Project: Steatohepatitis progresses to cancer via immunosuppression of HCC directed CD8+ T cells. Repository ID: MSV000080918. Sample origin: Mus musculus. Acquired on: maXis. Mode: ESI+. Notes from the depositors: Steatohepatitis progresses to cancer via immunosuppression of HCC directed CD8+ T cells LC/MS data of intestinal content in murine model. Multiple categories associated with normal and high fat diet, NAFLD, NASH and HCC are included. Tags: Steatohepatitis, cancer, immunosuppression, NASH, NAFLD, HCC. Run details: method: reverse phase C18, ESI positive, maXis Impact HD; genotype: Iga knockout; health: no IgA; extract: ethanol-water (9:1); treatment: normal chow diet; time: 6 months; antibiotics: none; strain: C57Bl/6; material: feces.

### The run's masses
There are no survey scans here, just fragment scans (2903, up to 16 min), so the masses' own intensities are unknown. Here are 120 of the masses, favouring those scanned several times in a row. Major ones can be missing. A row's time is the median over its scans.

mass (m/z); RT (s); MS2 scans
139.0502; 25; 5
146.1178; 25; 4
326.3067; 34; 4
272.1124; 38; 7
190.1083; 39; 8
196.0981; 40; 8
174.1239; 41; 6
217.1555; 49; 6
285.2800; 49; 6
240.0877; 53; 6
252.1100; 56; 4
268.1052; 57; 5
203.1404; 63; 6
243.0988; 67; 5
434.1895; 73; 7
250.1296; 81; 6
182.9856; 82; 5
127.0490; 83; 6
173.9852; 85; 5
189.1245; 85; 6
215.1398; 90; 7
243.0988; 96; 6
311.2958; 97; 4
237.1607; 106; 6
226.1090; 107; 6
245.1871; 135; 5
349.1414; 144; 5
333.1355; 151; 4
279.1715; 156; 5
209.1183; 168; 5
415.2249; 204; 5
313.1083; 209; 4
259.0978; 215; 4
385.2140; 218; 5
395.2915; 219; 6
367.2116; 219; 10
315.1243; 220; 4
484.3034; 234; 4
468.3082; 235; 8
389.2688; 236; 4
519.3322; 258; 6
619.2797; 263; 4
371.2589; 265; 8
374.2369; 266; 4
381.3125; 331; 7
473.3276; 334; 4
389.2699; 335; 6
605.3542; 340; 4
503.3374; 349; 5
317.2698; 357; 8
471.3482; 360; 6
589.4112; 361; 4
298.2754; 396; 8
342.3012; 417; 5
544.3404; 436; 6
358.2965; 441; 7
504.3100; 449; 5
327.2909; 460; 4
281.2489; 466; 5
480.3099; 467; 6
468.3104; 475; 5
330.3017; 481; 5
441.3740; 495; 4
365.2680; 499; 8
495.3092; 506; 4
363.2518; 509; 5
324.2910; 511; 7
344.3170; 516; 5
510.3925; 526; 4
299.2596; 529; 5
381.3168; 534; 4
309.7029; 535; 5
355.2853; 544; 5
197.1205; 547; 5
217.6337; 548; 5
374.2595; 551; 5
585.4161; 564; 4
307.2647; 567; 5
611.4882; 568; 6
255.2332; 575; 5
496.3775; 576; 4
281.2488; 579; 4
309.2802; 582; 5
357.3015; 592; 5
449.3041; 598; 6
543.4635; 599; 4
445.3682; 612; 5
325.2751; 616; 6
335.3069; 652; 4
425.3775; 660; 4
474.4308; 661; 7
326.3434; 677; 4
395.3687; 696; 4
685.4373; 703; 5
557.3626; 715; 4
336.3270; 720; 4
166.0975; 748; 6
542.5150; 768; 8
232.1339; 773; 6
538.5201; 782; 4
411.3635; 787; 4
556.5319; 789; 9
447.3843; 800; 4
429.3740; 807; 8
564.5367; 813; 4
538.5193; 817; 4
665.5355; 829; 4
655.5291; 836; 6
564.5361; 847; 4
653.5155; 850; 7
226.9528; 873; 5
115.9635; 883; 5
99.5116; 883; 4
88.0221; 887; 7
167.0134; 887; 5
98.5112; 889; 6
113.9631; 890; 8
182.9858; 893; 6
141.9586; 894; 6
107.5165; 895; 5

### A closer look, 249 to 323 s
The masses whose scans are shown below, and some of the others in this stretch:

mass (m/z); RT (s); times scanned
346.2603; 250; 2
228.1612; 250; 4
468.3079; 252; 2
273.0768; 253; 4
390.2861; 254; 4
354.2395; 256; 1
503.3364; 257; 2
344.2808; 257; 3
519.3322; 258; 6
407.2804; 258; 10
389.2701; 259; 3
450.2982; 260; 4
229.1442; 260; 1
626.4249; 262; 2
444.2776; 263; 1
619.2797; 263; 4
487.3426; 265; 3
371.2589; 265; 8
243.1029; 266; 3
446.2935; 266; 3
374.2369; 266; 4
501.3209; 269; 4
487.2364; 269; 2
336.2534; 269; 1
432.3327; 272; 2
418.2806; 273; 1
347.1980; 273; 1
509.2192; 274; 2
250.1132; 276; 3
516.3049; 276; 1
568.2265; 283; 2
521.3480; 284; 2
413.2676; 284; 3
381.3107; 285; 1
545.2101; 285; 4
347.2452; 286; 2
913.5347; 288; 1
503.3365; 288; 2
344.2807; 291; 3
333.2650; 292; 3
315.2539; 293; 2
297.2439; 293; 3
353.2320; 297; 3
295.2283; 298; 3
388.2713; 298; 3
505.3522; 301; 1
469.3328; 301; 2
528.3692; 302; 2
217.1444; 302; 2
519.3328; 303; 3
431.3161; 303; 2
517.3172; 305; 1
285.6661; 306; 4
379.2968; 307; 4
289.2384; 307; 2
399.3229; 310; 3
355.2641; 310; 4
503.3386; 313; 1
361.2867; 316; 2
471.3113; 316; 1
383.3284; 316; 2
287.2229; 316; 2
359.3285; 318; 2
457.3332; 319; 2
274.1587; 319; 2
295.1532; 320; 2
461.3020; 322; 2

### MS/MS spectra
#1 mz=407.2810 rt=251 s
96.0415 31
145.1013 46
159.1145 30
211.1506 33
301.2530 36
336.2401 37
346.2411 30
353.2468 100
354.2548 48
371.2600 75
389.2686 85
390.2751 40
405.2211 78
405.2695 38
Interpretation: Ion C24H39O5+, likely [M+H]+ of C24H38O5; structure open.

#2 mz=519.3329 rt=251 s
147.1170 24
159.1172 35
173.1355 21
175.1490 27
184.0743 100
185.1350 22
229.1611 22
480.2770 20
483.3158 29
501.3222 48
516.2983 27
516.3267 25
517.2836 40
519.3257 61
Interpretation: Small ions: 159.1172 C12H15+, 147.1170 C11H15+. No confident formula. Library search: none.

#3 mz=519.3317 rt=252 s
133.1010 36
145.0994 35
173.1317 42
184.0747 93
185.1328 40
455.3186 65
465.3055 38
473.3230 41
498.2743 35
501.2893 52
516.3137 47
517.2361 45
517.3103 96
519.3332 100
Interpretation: Neutral losses: CH2O2 to 473.3230. Small ions: 173.1317 C13H17+, 133.1010 C10H13+. No confident formula. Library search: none.

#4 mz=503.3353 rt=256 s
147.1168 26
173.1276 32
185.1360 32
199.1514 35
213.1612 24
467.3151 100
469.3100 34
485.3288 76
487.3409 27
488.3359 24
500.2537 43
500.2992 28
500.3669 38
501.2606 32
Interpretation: Small ions: 147.1168 C11H15+. No confident formula. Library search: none.

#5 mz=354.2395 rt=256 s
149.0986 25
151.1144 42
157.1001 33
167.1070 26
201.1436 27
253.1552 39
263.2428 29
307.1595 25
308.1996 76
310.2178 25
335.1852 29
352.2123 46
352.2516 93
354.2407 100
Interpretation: Small ions: 167.1070 C10H15O2+. No confident formula. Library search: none.

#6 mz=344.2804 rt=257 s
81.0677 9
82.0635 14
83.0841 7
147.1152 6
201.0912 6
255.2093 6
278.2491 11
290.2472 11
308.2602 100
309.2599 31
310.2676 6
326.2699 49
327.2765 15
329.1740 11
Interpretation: Tentative composition C19H38NO4+. This scan alone may not settle the call.

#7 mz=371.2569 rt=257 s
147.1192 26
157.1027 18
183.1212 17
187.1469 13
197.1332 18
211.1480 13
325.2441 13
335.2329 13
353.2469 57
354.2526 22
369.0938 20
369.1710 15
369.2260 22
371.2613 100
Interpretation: Neutral losses: 2 H2O to 335.2329. No confident formula. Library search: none.

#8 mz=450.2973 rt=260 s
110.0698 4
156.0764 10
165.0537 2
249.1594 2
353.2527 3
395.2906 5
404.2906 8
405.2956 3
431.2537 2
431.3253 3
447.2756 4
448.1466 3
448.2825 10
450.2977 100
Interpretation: Tentative composition C24H40N3O5+.

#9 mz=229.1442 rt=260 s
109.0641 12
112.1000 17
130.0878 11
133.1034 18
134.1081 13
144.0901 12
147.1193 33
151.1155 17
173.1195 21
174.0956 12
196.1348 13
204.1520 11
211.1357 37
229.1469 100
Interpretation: No confident formula. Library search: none.

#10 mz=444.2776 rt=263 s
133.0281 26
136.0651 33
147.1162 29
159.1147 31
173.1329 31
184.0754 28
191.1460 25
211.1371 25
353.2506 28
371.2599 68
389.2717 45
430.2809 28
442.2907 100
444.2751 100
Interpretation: Small ions: 173.1329 C13H17+, 147.1162 C11H15+. No confident formula. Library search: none.

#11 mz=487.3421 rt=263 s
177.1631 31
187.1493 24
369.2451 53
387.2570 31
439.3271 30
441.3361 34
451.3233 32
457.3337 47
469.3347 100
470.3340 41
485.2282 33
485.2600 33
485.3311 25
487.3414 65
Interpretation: Tentative composition C30H47O5+.

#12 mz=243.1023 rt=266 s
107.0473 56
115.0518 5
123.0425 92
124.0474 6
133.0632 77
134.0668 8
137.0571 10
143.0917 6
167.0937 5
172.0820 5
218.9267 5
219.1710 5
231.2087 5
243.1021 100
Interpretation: Composition C15H15O3+; not identified further. This scan alone may not settle the call. Much of the strong signal is not assigned to this ion.

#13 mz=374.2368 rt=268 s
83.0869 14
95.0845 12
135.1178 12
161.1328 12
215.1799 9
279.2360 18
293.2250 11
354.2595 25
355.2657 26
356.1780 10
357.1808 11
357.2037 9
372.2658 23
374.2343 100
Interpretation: Small ions: 161.1328 C12H17+. No confident formula. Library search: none.

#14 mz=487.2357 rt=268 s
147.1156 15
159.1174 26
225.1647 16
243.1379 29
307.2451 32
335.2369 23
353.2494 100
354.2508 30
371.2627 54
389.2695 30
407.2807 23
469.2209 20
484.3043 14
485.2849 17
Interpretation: Ion C24H39O8S+, likely [M+H]+ of C24H38O8S; structure open.

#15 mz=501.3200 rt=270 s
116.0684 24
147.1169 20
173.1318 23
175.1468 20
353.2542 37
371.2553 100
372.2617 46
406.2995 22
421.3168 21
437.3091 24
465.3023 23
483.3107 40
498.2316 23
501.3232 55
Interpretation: Small ions: 173.1318 C13H17+, 147.1169 C11H15+. No confident formula. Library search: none.

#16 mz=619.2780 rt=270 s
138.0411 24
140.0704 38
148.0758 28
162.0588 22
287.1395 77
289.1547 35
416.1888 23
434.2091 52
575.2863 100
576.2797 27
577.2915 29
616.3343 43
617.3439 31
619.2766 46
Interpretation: Ion C33H39N4O8+, likely [M+H]+ of C33H38N4O8; structure open. Class: Tetrapyrroles and derivatives. This scan alone may not settle the call.
Chance of each structure for C33H38N4O8 [M+H]+:
- 0.13 C=CC1=C(C)C(Cc2[nH]c(C3c4[nH]c(CC5NC(=O)C(C)=C5CCO)c(C)c4C(=O)C3C(=O)O)c(CCC(=O)O)c2C)NC1=O (in silico)
- 0.87 none of these
Annotated peaks:
- 619.2766 C33H39N4O8+ precursor
- 575.2863 C32H39N4O6+ (loss of CO2)
- 416.1888 C17H28N4O8+•
- 289.1547 C16H21N2O3+
- 287.1395 C16H19N2O3+
- 148.0758 C9H10NO+
- 140.0704 C7H10NO2+

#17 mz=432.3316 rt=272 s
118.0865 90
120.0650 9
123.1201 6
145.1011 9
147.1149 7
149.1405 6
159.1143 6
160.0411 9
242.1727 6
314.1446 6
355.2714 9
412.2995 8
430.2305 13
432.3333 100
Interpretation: Small ions: 145.1011 C11H13+, 120.0650 C4H10NO3+, 118.0865 C5H12NO2+. No confident formula. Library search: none.

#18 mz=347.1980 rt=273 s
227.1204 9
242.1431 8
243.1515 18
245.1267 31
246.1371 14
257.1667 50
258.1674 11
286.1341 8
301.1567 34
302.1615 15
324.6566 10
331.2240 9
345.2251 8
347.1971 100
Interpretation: No confident formula. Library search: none.

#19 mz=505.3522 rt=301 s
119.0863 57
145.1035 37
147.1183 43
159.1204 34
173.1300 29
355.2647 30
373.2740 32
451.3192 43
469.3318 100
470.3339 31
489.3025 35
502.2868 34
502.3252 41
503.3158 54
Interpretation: Neutral losses: 3 H2O to 451.3192. No confident formula. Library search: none.

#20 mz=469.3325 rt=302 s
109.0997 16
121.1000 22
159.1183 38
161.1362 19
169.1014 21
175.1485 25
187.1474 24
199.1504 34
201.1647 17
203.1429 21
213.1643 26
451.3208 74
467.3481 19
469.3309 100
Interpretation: Composition C30H45O4+; not identified further.

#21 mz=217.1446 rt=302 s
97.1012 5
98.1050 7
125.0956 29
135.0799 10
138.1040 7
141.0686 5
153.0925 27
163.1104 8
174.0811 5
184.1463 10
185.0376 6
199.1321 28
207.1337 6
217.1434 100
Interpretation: Ion C11H21O4+, likely [M+H]+ of C11H20O4; structure open.

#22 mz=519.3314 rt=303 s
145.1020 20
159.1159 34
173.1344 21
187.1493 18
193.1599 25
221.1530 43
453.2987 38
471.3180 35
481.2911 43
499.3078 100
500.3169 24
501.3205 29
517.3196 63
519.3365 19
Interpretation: Tentative composition C30H47O7+. This scan alone may not settle the call.

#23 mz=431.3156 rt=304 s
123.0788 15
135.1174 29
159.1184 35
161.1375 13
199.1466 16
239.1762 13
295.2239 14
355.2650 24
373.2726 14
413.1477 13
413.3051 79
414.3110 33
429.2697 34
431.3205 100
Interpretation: No confident formula. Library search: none.

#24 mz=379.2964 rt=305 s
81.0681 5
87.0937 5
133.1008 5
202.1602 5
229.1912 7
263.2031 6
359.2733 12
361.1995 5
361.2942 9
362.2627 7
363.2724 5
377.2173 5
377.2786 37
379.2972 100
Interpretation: Tentative composition C22H39N2O3+.

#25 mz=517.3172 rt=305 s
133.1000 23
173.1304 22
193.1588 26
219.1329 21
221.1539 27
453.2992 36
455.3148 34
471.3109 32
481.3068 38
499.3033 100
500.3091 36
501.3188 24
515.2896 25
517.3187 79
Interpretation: Neutral losses: H2O to 499.3033, CH2O2 to 471.3109, CH2O2 + H2O to 453.2992. No confident formula. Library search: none.

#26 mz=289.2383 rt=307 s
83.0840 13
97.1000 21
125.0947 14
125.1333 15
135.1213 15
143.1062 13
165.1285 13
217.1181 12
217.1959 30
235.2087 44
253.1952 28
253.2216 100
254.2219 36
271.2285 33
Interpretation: Tentative composition C16H33O4+.

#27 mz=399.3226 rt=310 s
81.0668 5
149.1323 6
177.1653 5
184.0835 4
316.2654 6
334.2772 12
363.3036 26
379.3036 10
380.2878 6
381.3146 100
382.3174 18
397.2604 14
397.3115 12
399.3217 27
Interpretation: Tentative composition C22H43N2O4+. This ion alone may not settle the call.

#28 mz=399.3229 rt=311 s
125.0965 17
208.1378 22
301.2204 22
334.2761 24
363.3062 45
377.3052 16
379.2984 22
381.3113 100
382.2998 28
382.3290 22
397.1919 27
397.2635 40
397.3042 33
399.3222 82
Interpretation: Tentative composition C22H43N2O4+.

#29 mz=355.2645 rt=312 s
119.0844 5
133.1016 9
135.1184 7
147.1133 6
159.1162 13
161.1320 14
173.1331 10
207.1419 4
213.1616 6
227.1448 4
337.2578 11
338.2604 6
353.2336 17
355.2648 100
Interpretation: Small ions: 161.1320 C12H17+, 159.1162 C12H15+, 133.1016 C10H13+. No confident formula. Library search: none.

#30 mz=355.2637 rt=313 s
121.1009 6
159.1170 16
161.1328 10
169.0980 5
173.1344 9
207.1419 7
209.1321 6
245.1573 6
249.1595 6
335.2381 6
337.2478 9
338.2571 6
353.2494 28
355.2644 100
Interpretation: Tentative composition C24H35O2+.

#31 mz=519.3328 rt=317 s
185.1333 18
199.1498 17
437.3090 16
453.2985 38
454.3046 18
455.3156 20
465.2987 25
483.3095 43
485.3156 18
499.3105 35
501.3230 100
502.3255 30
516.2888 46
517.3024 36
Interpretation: Composition C30H47O7+; not identified further.

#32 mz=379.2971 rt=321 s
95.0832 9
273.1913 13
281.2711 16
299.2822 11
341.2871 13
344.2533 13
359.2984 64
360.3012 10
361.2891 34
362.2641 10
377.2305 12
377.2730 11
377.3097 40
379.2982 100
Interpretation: No confident formula. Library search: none.

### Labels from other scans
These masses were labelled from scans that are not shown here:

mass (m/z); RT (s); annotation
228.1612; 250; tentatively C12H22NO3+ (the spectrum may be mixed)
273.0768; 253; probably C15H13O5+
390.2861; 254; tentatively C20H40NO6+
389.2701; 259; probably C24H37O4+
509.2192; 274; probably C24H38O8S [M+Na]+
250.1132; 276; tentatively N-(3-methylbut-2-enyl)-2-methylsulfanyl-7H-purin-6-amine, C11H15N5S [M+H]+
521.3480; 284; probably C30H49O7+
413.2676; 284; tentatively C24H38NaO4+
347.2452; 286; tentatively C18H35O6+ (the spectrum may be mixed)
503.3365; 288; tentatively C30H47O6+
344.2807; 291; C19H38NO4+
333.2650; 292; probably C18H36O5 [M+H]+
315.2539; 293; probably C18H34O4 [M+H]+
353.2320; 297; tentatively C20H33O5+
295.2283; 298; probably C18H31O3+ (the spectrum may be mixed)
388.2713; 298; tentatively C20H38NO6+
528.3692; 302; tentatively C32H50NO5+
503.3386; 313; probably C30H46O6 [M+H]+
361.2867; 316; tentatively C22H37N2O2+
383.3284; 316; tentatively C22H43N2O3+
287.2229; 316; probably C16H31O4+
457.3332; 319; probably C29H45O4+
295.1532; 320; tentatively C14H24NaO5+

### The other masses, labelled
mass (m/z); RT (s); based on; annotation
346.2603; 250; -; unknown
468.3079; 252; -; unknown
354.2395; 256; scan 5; unknown
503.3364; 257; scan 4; unknown
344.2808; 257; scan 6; tentatively C19H38NO4+
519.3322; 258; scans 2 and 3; unknown
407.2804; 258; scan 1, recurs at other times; probably C24H38O5 [M+H]+ (perhaps background, or a peak's tail)
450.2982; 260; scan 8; tentatively C24H40N3O5+
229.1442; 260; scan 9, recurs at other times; unknown (perhaps background, or a peak's tail)
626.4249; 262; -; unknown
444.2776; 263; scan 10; unknown
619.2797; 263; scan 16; probably C33H38N4O8 [M+H]+
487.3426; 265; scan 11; tentatively C30H47O5+
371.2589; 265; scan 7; unknown
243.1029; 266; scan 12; probably C15H15O3+ (the spectrum may be mixed)
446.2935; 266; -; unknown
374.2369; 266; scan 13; unknown
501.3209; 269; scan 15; unknown
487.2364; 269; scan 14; probably C24H38O8S [M+H]+
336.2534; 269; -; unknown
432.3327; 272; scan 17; unknown
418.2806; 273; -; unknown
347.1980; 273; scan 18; unknown
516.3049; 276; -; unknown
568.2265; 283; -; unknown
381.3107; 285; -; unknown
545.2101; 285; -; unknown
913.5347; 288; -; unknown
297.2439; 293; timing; probably [M+H-2H2O]+ of the molecule that gives 333.2650 (C18H36O5)
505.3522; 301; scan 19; unknown
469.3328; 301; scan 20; probably C30H45O4+
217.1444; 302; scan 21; probably C11H20O4 [M+H]+
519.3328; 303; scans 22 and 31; tentatively C30H47O7+
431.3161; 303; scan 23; unknown
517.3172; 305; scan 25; unknown
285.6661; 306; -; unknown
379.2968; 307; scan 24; tentatively C22H39N2O3+
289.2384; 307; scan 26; tentatively C16H33O4+
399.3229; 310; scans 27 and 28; tentatively C22H43N2O4+
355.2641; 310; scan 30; tentatively C24H35O2+
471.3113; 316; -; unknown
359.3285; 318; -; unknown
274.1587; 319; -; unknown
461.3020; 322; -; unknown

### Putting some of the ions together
- At 292 s, 2 masses probably come from one molecule, C18H36O5: 333.2650 [M+H]+ and 297.2439 [M+H-2H2O]+.